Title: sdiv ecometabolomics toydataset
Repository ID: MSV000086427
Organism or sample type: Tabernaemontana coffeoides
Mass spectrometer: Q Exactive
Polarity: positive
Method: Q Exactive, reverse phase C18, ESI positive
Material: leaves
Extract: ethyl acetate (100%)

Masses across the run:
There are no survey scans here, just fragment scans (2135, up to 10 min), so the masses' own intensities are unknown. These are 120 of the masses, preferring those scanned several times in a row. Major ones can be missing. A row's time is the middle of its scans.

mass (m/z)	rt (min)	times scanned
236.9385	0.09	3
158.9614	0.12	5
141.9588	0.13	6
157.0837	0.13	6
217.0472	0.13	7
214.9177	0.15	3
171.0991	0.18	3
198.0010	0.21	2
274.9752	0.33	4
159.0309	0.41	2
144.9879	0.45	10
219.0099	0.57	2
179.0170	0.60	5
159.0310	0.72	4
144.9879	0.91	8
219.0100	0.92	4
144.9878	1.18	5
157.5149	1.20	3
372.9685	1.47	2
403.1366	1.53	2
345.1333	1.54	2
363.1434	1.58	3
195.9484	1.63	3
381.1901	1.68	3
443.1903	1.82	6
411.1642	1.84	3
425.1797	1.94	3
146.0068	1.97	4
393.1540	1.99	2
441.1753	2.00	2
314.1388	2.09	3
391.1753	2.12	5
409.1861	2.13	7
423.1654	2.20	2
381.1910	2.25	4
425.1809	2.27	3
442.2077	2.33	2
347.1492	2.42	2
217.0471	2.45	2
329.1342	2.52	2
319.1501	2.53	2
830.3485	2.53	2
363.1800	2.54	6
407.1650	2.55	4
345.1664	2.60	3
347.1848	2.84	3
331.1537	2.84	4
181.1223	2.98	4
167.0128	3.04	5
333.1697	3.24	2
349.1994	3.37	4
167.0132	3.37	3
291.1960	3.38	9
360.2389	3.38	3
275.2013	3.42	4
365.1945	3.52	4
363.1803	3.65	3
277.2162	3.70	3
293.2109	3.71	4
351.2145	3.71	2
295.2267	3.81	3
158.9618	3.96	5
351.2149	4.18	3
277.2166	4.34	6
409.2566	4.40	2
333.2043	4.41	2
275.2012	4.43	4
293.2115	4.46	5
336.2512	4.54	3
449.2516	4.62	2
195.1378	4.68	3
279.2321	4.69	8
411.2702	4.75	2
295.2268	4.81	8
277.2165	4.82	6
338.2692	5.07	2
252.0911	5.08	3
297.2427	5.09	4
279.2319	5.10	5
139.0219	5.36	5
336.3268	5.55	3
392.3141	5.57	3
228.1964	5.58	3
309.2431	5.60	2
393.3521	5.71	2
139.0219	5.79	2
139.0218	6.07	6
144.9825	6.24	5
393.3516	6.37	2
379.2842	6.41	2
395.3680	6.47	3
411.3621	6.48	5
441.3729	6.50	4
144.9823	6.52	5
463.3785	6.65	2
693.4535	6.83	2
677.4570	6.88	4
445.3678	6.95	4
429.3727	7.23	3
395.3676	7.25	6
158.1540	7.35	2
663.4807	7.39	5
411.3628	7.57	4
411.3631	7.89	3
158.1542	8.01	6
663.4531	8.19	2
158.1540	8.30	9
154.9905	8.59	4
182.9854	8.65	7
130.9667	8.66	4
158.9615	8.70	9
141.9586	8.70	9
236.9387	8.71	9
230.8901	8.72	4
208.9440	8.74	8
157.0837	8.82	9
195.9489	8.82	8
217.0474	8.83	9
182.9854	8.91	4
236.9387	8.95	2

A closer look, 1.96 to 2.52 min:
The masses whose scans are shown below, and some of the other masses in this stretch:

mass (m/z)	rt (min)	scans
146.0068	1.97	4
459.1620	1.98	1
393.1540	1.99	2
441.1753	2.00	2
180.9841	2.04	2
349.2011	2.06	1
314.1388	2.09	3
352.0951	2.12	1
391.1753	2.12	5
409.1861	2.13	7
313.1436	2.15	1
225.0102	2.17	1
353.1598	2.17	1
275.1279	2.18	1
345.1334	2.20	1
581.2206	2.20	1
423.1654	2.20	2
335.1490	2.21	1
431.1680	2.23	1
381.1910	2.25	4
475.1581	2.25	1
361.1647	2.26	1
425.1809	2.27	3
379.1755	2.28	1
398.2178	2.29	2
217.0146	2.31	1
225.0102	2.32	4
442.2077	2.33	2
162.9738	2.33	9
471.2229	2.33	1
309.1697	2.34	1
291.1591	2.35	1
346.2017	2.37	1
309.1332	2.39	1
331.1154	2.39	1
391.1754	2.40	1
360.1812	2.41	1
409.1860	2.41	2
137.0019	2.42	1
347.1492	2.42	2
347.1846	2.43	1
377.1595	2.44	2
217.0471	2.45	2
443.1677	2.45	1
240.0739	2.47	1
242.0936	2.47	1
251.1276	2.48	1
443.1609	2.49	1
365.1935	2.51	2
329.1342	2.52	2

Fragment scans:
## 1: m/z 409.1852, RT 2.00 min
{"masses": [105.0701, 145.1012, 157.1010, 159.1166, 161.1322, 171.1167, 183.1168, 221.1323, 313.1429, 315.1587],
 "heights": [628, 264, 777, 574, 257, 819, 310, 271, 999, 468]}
Ion C21H29O8+, likely [M+H]+ of C21H28O8; structure open. (p = 0.94).
Peaks:
315.1587 C19H23O4+
313.1429 C19H21O4+
221.1323 C17H17+
183.1168 C14H15+
171.1167 C13H15+
161.1322 C12H17+
159.1166 C12H15+
157.1010 C12H13+
145.1012 C11H13+
105.0701 C8H9+

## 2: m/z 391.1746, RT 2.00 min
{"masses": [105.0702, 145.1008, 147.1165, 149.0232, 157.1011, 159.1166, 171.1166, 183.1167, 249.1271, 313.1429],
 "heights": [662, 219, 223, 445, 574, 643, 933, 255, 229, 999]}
Ion C21H27O7+, likely [M+H]+ of C21H26O7; structure open. (p = 0.92).
Peaks:
313.1429 C19H21O4+
249.1271 C18H17O+
183.1167 C14H15+
171.1166 C13H15+
159.1166 C12H15+
157.1011 C12H13+
149.0232 C8H5O3+
147.1165 C11H15+
145.1008 C11H13+
105.0702 C8H9+

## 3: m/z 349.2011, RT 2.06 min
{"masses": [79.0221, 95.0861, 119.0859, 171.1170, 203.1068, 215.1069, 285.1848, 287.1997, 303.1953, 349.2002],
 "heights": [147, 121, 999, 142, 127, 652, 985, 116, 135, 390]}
Ion C20H29O5+, likely [M+H]+ of C20H28O5; structure open. (p = 0.96).
Peaks:
349.2002 precursor
303.1953 C19H27O3+
287.1997 C19H27O2+
285.1848 C19H25O2+
215.1069 C14H15O2+
203.1068 C13H15O2+
171.1170 C13H15+
119.0859 C9H11+
95.0861 C7H11+

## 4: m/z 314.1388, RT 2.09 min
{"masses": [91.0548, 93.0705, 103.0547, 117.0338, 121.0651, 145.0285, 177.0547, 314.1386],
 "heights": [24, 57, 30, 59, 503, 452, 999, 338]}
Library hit: feruloyltyramine; C18H19NO4; [M+H]+; COc1cc(C=CC(=O)NCCc2ccc(O)cc2)ccc1O. Class: Benzenoids / Phenols.
Peaks:
314.1386 precursor
177.0547 C10H9O3+ feruloyl acylium
145.0285 C9H5O2+
121.0651 C8H9O+ (*CCc1ccc(O)cc1)
117.0338 C8H5O+
103.0547 C8H7+
93.0705 C7H9+
91.0548 C7H7+ benzyl/tropylium

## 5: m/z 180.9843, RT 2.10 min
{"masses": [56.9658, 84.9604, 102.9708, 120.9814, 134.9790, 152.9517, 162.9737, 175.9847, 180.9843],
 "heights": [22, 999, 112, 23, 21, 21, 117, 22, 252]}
Likely inorganic or metal-containing ion. (p = 0.80)

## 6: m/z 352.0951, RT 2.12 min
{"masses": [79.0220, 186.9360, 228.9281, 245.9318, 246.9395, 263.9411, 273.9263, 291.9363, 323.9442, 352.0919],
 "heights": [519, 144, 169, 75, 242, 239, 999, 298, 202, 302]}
Comes out with scan 4, and the two masses fit one molecule, C18H19NO4, as [M+H]+ there and [M+K]+ here. That would make the ion C18H19KNO4+.

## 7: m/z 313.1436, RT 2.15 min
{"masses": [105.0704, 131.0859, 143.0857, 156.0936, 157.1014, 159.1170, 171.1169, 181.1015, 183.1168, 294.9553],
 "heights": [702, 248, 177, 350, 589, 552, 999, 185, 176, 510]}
The ion is C19H21O4+. (p = 0.97).
Peaks:
183.1168 C14H15+
181.1015 C14H13+
171.1169 C13H15+
159.1170 C12H15+
157.1014 C12H13+
143.0857 C11H11+
131.0859 C10H11+
105.0704 C8H9+

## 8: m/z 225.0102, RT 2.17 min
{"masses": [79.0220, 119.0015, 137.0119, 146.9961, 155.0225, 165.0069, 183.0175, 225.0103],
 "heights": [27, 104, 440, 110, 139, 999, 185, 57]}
Ion formula probably C7H10KN2O2S+. (p = 0.85).
Peaks:
225.0103 precursor
165.0069 C5H6KN2O2+
155.0225 C4H8KN2O2+
146.9961 C5H4KN2O+
137.0119 C4H6KN2O+
119.0015 C4H4KN2+

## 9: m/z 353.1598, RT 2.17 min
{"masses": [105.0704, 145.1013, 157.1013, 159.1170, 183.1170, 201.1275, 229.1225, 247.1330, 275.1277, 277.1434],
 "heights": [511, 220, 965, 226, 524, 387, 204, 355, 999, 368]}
Ion C18H25O7+, likely [M+H]+ of C18H24O7; structure open. (p = 0.80).
Peaks:
277.1434 C16H21O4+
275.1277 C16H19O4+
247.1330 C15H19O3+
229.1225 C15H17O2+
201.1275 C14H17O+
183.1170 C14H15+
159.1170 C12H15+
157.1013 C12H13+
145.1013 C11H13+
105.0704 C8H9+

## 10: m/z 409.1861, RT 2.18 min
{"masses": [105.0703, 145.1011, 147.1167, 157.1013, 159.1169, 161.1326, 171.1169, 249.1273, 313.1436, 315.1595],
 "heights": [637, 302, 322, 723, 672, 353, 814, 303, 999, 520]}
Ion C21H29O8+, likely [M+H]+ of C21H28O8; structure open. (p = 0.94).
Peaks:
315.1595 C19H23O4+
313.1436 C19H21O4+
249.1273 C18H17O+
171.1169 C13H15+
161.1326 C12H17+
159.1169 C12H15+
157.1013 C12H13+
147.1167 C11H15+
145.1011 C11H13+
105.0703 C8H9+

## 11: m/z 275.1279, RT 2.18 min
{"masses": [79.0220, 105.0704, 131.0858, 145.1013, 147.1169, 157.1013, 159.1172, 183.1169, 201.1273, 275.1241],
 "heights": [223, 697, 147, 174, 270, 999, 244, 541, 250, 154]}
The ion is C16H19O4+. (p = 0.98).
Peaks:
201.1273 C14H17O+
183.1169 C14H15+
159.1172 C12H15+
157.1013 C12H13+
147.1169 C11H15+
145.1013 C11H13+
131.0858 C10H11+
105.0704 C8H9+

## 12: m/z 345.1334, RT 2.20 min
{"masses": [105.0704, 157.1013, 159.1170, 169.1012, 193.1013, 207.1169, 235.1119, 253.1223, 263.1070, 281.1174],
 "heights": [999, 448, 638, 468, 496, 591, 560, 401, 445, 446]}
The ion is C19H21O6+. (p = 0.96).
Peaks:
281.1174 C18H17O3+
263.1070 C18H15O2+
253.1223 C17H17O2+
235.1119 C17H15O+
207.1169 C16H15+
193.1013 C15H13+
169.1012 C13H13+
159.1170 C12H15+
157.1013 C12H13+
105.0704 C8H9+

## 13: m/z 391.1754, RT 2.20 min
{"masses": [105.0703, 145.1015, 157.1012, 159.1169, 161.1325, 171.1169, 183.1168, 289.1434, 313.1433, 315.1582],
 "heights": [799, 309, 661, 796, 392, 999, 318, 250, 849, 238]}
Ion C21H27O7+, likely [M+H]+ of C21H26O7; structure open. (p = 0.91).
Peaks:
315.1582 C19H23O4+
313.1433 C19H21O4+
289.1434 C17H21O4+
183.1168 C14H15+
171.1169 C13H15+
161.1325 C12H17+
159.1169 C12H15+
157.1012 C12H13+
145.1015 C11H13+
105.0703 C8H9+

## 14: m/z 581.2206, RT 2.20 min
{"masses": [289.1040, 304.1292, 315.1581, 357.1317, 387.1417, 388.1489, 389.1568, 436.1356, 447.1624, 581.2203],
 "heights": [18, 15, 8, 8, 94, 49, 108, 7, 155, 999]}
Ion formula probably C26H38NaO13+. (p = 0.50).
Peaks:
581.2203 precursor
447.1624 C21H28NaO9+
389.1568 C19H26NaO7+
387.1417 C19H24NaO7+
357.1317 C18H22NaO6+

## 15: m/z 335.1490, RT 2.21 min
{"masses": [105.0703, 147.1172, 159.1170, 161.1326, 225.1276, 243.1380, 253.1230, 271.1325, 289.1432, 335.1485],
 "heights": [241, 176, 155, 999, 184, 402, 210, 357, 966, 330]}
Ion C18H23O6+, likely [M+H]+ of C18H22O6; structure open. (p = 0.77).
Peaks:
335.1485 precursor
289.1432 C17H21O4+
271.1325 C17H19O3+
253.1230 C17H17O2+
243.1380 C16H19O2+
225.1276 C16H17O+
161.1326 C12H17+
159.1170 C12H15+
147.1172 C11H15+
105.0703 C8H9+

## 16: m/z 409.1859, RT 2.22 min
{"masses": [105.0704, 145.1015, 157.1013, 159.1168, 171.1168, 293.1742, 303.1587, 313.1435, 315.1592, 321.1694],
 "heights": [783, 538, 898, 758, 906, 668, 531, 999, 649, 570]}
Ion C21H29O8+, likely [M+H]+ of C21H28O8; structure open. (p = 0.92).
Peaks:
321.1694 C18H25O5+
315.1592 C19H23O4+
313.1435 C19H21O4+
303.1587 C18H23O4+
293.1742 C17H25O4+
171.1168 C13H15+
159.1168 C12H15+
157.1013 C12H13+
145.1015 C11H13+
105.0704 C8H9+

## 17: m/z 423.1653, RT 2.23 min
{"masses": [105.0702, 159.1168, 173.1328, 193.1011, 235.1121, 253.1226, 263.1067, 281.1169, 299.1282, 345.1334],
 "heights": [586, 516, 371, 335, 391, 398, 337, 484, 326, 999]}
Ion C21H27O9+, likely [M+H]+ of C21H26O9; structure open. (p = 0.84).
Peaks:
345.1334 C19H21O6+
299.1282 C18H19O4+
281.1169 C18H17O3+
263.1067 C18H15O2+
253.1226 C17H17O2+
193.1011 C15H13+
173.1328 C13H17+
159.1168 C12H15+
105.0702 C8H9+

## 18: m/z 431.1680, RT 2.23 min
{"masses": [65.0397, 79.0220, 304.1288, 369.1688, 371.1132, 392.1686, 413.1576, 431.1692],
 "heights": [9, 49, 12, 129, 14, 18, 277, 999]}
Ion formula probably C21H28NaO8+. (p = 0.51).
Peaks:
431.1692 precursor
413.1576 C21H26NaO7+
371.1132 C18H20NaO7+
369.1688 C20H26NaO5+

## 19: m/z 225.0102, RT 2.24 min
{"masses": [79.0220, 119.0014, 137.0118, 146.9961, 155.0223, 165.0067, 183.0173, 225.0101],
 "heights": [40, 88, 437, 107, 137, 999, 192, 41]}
Ion formula probably C7H10KN2O2S+. (p = 0.85).
Peaks:
225.0101 precursor
165.0067 C5H6KN2O2+
155.0223 C4H8KN2O2+
146.9961 C5H4KN2O+
137.0118 C4H6KN2O+
119.0014 C4H4KN2+

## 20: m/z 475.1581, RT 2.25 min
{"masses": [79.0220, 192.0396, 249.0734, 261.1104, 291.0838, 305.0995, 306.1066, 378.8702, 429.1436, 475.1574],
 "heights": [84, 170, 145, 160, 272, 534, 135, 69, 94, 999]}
Ranked ion formulas (unconfirmed): C19H27N2O12+ 0.11.

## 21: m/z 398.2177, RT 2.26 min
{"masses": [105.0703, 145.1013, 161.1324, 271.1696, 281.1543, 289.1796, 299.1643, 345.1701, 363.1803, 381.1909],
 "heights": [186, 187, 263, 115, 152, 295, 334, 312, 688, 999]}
Ion C20H32NO7+, likely [M+NH4]+ of C20H28O7; structure open. (p = 0.97).
Peaks:
381.1909 C20H29O7+
363.1803 C20H27O6+
345.1701 C20H25O5+
299.1643 C19H23O3+
289.1796 C18H25O3+
281.1543 C19H21O2+
271.1696 C18H23O2+
161.1324 C12H17+
145.1013 C11H13+
105.0703 C8H9+

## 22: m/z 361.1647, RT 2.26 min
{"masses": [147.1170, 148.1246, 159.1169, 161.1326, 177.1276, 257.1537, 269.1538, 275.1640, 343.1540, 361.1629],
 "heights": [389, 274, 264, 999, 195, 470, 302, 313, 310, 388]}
The ion is C20H25O6+. (p = 0.99).
Peaks:
361.1629 precursor
343.1540 C20H23O5+
275.1640 C17H23O3+
269.1538 C18H21O2+
257.1537 C17H21O2+
177.1276 C12H17O+
161.1326 C12H17+
159.1169 C12H15+
147.1170 C11H15+

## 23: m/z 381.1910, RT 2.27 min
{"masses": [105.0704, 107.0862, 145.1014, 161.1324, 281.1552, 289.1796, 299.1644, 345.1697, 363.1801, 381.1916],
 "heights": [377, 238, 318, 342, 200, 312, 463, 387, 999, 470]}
Elutes with scan 21, and the two masses fit one molecule, C20H28O7, as [M+NH4]+ there and [M+H]+ here. That would make the ion C20H29O7+.
Peaks:
381.1916 precursor
363.1801 C20H27O6+
345.1697 C20H25O5+
299.1644 C19H23O3+
289.1796 C18H25O3+
281.1552 C19H21O2+
161.1324 C12H17+
145.1014 C11H13+
107.0862 C8H11+
105.0704 C8H9+

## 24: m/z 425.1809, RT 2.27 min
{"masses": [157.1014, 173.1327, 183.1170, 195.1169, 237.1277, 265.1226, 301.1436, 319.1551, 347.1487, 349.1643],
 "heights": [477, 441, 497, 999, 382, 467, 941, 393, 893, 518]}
Ion formula probably C21H29O9+. (p = 0.54).
Peaks:
349.1643 C19H25O6+
347.1487 C19H23O6+
319.1551 C18H23O5+
301.1436 C18H21O4+
265.1226 C18H17O2+
195.1169 C15H15+
183.1170 C14H15+
173.1327 C13H17+
157.1014 C12H13+

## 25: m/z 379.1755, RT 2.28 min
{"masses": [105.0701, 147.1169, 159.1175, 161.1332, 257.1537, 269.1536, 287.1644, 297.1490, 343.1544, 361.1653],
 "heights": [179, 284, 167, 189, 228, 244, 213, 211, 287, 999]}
Ion C20H27O7+, likely [M+H]+ of C20H26O7; structure open. (p = 0.93).
Peaks:
361.1653 C20H25O6+
343.1544 C20H23O5+
297.1490 C19H21O3+
287.1644 C18H23O3+
269.1536 C18H21O2+
257.1537 C17H21O2+
161.1332 C12H17+
159.1175 C12H15+
147.1169 C11H15+
105.0701 C8H9+

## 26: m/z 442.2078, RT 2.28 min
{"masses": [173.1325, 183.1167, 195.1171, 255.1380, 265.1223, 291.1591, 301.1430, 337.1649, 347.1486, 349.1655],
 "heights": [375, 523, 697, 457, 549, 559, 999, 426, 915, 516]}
Ion formula probably C21H32NO9+. (p = 0.74).
Peaks:
349.1655 C19H25O6+
347.1486 C19H23O6+
337.1649 C18H25O6+
301.1430 C18H21O4+
291.1591 C17H23O4+
265.1223 C18H17O2+
195.1171 C15H15+
183.1167 C14H15+
173.1325 C13H17+

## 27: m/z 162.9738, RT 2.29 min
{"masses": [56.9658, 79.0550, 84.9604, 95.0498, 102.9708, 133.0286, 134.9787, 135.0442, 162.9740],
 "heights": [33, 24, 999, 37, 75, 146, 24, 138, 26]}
Probably not a sample metabolite as such: calcium adduct ion, CaC3H7O3S+. (p = 0.60)

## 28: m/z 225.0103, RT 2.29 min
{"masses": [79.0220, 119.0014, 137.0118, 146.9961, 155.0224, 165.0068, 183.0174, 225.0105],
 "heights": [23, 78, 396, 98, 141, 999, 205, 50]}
Ion formula probably C7H10KN2O2S+. (p = 0.85).
Peaks:
225.0105 precursor
165.0068 C5H6KN2O2+
155.0224 C4H8KN2O2+
146.9961 C5H4KN2O+
137.0118 C4H6KN2O+
119.0014 C4H4KN2+

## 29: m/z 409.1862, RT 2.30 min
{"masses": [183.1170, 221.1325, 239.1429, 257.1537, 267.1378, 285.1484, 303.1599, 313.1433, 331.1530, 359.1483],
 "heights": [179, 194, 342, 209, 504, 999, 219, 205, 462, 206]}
Ion C21H29O8+, likely [M+H]+ of C21H28O8; structure open. (p = 0.96).
Peaks:
359.1483 C20H23O6+
331.1530 C19H23O5+
313.1433 C19H21O4+
303.1599 C18H23O4+
285.1484 C18H21O3+
267.1378 C18H19O2+
257.1537 C17H21O2+
239.1429 C17H19O+
221.1325 C17H17+
183.1170 C14H15+

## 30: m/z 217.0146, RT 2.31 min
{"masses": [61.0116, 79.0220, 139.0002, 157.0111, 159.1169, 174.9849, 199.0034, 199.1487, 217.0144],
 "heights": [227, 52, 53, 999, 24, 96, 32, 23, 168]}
Ion formula probably C6H10NaO5S+. The call may need more than this one scan. (p = 0.64).
Peaks:
217.0144 precursor
157.0111 C4H6NaO5+
139.0002 C4H4NaO4+
79.0220 C2H7OS+
61.0116 C2H5S+

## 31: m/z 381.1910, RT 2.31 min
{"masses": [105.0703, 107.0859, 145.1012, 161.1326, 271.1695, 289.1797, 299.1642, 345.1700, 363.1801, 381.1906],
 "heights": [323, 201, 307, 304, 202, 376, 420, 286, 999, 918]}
Appears at about the same time as scan 21, and the two masses fit one molecule, C20H28O7, as [M+NH4]+ there and [M+H]+ here. That would make the ion C20H29O7+.
Peaks:
381.1906 precursor
363.1801 C20H27O6+
345.1700 C20H25O5+
299.1642 C19H23O3+
289.1797 C18H25O3+
271.1695 C18H23O2+
161.1326 C12H17+
145.1012 C11H13+
107.0859 C8H11+
105.0703 C8H9+

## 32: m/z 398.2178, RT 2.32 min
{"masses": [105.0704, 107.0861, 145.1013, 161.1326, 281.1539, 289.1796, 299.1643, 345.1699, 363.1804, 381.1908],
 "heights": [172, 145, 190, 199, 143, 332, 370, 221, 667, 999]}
Ion C20H32NO7+, likely [M+NH4]+ of C20H28O7; structure open. (p = 0.97).
Peaks:
381.1908 C20H29O7+
363.1804 C20H27O6+
345.1699 C20H25O5+
299.1643 C19H23O3+
289.1796 C18H25O3+
281.1539 C19H21O2+
161.1326 C12H17+
145.1013 C11H13+
107.0861 C8H11+
105.0704 C8H9+

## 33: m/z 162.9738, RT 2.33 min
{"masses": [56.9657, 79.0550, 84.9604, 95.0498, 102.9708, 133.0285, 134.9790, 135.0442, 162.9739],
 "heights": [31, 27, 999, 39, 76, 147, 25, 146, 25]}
Probably not a sample metabolite as such: calcium adduct ion, CaC3H7O3S+. (p = 0.60)

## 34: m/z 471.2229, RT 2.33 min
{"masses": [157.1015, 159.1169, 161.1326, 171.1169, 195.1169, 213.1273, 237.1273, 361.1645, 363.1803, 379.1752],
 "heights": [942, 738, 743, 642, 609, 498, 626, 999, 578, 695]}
Ion formula probably C23H35O10+. (p = 0.83).
Peaks:
379.1752 C20H27O7+
363.1803 C20H27O6+
361.1645 C20H25O6+
237.1273 C17H17O+
213.1273 C15H17O+
195.1169 C15H15+
171.1169 C13H15+
161.1326 C12H17+
159.1169 C12H15+
157.1015 C12H13+

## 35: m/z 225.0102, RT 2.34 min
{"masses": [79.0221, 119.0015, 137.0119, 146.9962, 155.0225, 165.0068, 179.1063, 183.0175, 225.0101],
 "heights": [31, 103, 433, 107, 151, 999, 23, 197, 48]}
Ion formula probably C7H10KN2O2S+. (p = 0.85).
Peaks:
225.0101 precursor
165.0068 C5H6KN2O2+
155.0225 C4H8KN2O2+
146.9962 C5H4KN2O+
137.0119 C4H6KN2O+
119.0015 C4H4KN2+

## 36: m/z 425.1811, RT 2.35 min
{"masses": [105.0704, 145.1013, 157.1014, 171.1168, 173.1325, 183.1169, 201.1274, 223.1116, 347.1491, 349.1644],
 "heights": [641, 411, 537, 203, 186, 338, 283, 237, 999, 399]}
Ion formula probably C21H29O9+. (p = 0.54).
Peaks:
349.1644 C19H25O6+
347.1491 C19H23O6+
223.1116 C16H15O+
201.1274 C14H17O+
183.1169 C14H15+
173.1325 C13H17+
171.1168 C13H15+
157.1014 C12H13+
145.1013 C11H13+
105.0704 C8H9+

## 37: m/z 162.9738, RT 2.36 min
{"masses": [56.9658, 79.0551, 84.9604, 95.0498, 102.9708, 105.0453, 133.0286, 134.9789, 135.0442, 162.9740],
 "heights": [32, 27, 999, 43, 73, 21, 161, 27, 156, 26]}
Probably not a sample metabolite as such: calcium adduct ion, CaC3H7O3S+. (p = 0.60)

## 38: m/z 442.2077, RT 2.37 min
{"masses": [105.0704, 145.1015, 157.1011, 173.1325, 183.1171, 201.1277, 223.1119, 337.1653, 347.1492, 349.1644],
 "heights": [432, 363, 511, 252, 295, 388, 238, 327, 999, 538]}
Ion formula probably C21H32NO9+. (p = 0.54).
Peaks:
349.1644 C19H25O6+
347.1492 C19H23O6+
337.1653 C18H25O6+
223.1119 C16H15O+
201.1277 C14H17O+
183.1171 C14H15+
173.1325 C13H17+
157.1011 C12H13+
145.1015 C11H13+
105.0704 C8H9+

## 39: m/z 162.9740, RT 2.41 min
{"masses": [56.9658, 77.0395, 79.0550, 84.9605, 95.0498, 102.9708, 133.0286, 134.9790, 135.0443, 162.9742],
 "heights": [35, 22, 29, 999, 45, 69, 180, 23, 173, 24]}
Probably not a sample metabolite as such: calcium adduct ion, CaC3H7O3S+. (p = 0.60)

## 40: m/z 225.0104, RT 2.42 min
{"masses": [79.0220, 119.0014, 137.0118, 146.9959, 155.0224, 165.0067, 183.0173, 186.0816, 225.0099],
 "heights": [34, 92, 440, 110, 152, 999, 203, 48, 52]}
Ion formula probably C7H10KN2O2S+. (p = 0.85).
Peaks:
225.0099 precursor
165.0067 C5H6KN2O2+
155.0224 C4H8KN2O2+
146.9959 C5H4KN2O+
137.0118 C4H6KN2O+
119.0014 C4H4KN2+

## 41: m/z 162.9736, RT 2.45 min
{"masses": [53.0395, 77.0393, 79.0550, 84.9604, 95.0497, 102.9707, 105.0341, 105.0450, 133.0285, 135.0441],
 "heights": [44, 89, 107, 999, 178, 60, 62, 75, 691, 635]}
Probably not a sample metabolite as such: calcium adduct ion, CaC3H7O3S+. (p = 0.60)

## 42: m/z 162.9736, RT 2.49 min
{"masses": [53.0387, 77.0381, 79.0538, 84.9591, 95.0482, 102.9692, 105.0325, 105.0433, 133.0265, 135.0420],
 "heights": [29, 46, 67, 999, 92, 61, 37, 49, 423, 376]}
Probably not a sample metabolite as such: calcium adduct ion, CaC3H7O3S+. (p = 0.60)

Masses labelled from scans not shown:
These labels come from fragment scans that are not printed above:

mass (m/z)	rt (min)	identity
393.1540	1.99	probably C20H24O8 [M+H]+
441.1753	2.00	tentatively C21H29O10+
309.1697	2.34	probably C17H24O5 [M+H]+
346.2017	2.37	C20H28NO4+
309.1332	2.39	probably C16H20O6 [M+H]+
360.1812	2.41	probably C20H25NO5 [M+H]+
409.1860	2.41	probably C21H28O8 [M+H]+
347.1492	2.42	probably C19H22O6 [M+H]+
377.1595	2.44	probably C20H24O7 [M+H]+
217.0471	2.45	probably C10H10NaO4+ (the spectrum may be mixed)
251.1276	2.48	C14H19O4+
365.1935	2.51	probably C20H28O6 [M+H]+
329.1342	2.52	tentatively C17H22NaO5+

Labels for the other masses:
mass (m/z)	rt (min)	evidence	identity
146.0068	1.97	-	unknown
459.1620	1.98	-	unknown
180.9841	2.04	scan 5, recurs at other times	probably an inorganic or metal-containing ion (perhaps background, or a peak's tail)
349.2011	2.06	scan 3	probably C20H28O5 [M+H]+
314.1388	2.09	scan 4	putatively feruloyltyramine, C18H19NO4 [M+H]+
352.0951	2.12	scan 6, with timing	probably [M+K]+ of the molecule that gives 314.1388 (putatively feruloyltyramine)
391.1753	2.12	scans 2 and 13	probably C21H26O7 [M+H]+
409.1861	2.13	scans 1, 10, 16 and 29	probably C21H28O8 [M+H]+
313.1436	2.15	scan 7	C19H21O4+
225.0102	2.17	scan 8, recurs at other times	tentatively C7H10KN2O2S+ (perhaps background, or a peak's tail)
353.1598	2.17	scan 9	probably C18H24O7 [M+H]+
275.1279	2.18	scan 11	C16H19O4+
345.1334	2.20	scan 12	C19H21O6+
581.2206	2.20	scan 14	tentatively C26H38NaO13+
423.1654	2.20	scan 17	probably C21H26O9 [M+H]+
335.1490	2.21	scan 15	probably C18H22O6 [M+H]+
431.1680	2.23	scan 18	tentatively C21H28NaO8+
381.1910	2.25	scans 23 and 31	probably C20H28O7 [M+H]+
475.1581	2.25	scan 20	unknown
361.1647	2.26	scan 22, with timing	probably [M+H-H2O]+ of the molecule that gives 379.1755 (C20H26O7)
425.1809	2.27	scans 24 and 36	tentatively C21H29O9+
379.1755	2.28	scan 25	probably C20H26O7 [M+H]+
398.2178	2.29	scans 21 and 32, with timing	probably [M+NH4]+ of the molecule that gives 381.1910 (C20H28O7)
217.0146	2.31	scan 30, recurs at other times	tentatively C6H10NaO5S+ (perhaps background, or a peak's tail)
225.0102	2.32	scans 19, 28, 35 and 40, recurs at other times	tentatively C7H10KN2O2S+ (perhaps background, or a peak's tail)
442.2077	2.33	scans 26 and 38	tentatively C21H32NO9+
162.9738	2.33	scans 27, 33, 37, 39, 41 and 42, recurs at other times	probably a calcium adduct ion (perhaps background, or a peak's tail)
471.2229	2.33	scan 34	tentatively C23H35O10+
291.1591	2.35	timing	probably [M+H-H2O]+ of the molecule that gives 309.1697 (C17H24O5)
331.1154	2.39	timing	probably [M+Na]+ of the molecule that gives 309.1332 (C16H20O6)
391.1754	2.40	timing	probably [M+H-H2O]+ of the molecule that gives 409.1860 (C21H28O8)
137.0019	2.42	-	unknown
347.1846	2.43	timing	probably [M+H-H2O]+ of the molecule that gives 365.1935 (C20H28O6)
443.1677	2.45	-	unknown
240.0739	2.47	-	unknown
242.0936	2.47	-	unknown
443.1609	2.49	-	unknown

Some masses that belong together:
- At 2.09 min, 2 masses probably come from one molecule, putatively feruloyltyramine (C18H19NO4): 314.1388 [M+H]+ and 352.0951 [M+K]+.
- At 2.25 min, 2 masses probably come from one molecule, C20H28O7: 381.1910 [M+H]+ and 398.2178 [M+NH4]+.
- At 2.28 min, 2 masses probably come from one molecule, C20H26O7: 379.1755 [M+H]+ and 361.1647 [M+H-H2O]+.
- At 2.34 min, 2 masses probably come from one molecule, C17H24O5: 309.1697 [M+H]+ and 291.1591 [M+H-H2O]+.
- At 2.39 min, 2 masses probably come from one molecule, C16H20O6: 309.1332 [M+H]+ and 331.1154 [M+Na]+.
- At 2.41 min, 2 masses probably come from one molecule, C21H28O8: 409.1860 [M+H]+ and 391.1754 [M+H-H2O]+.
- At 2.51 min, 2 masses probably come from one molecule, C20H28O6: 365.1935 [M+H]+ and 347.1846 [M+H-H2O]+.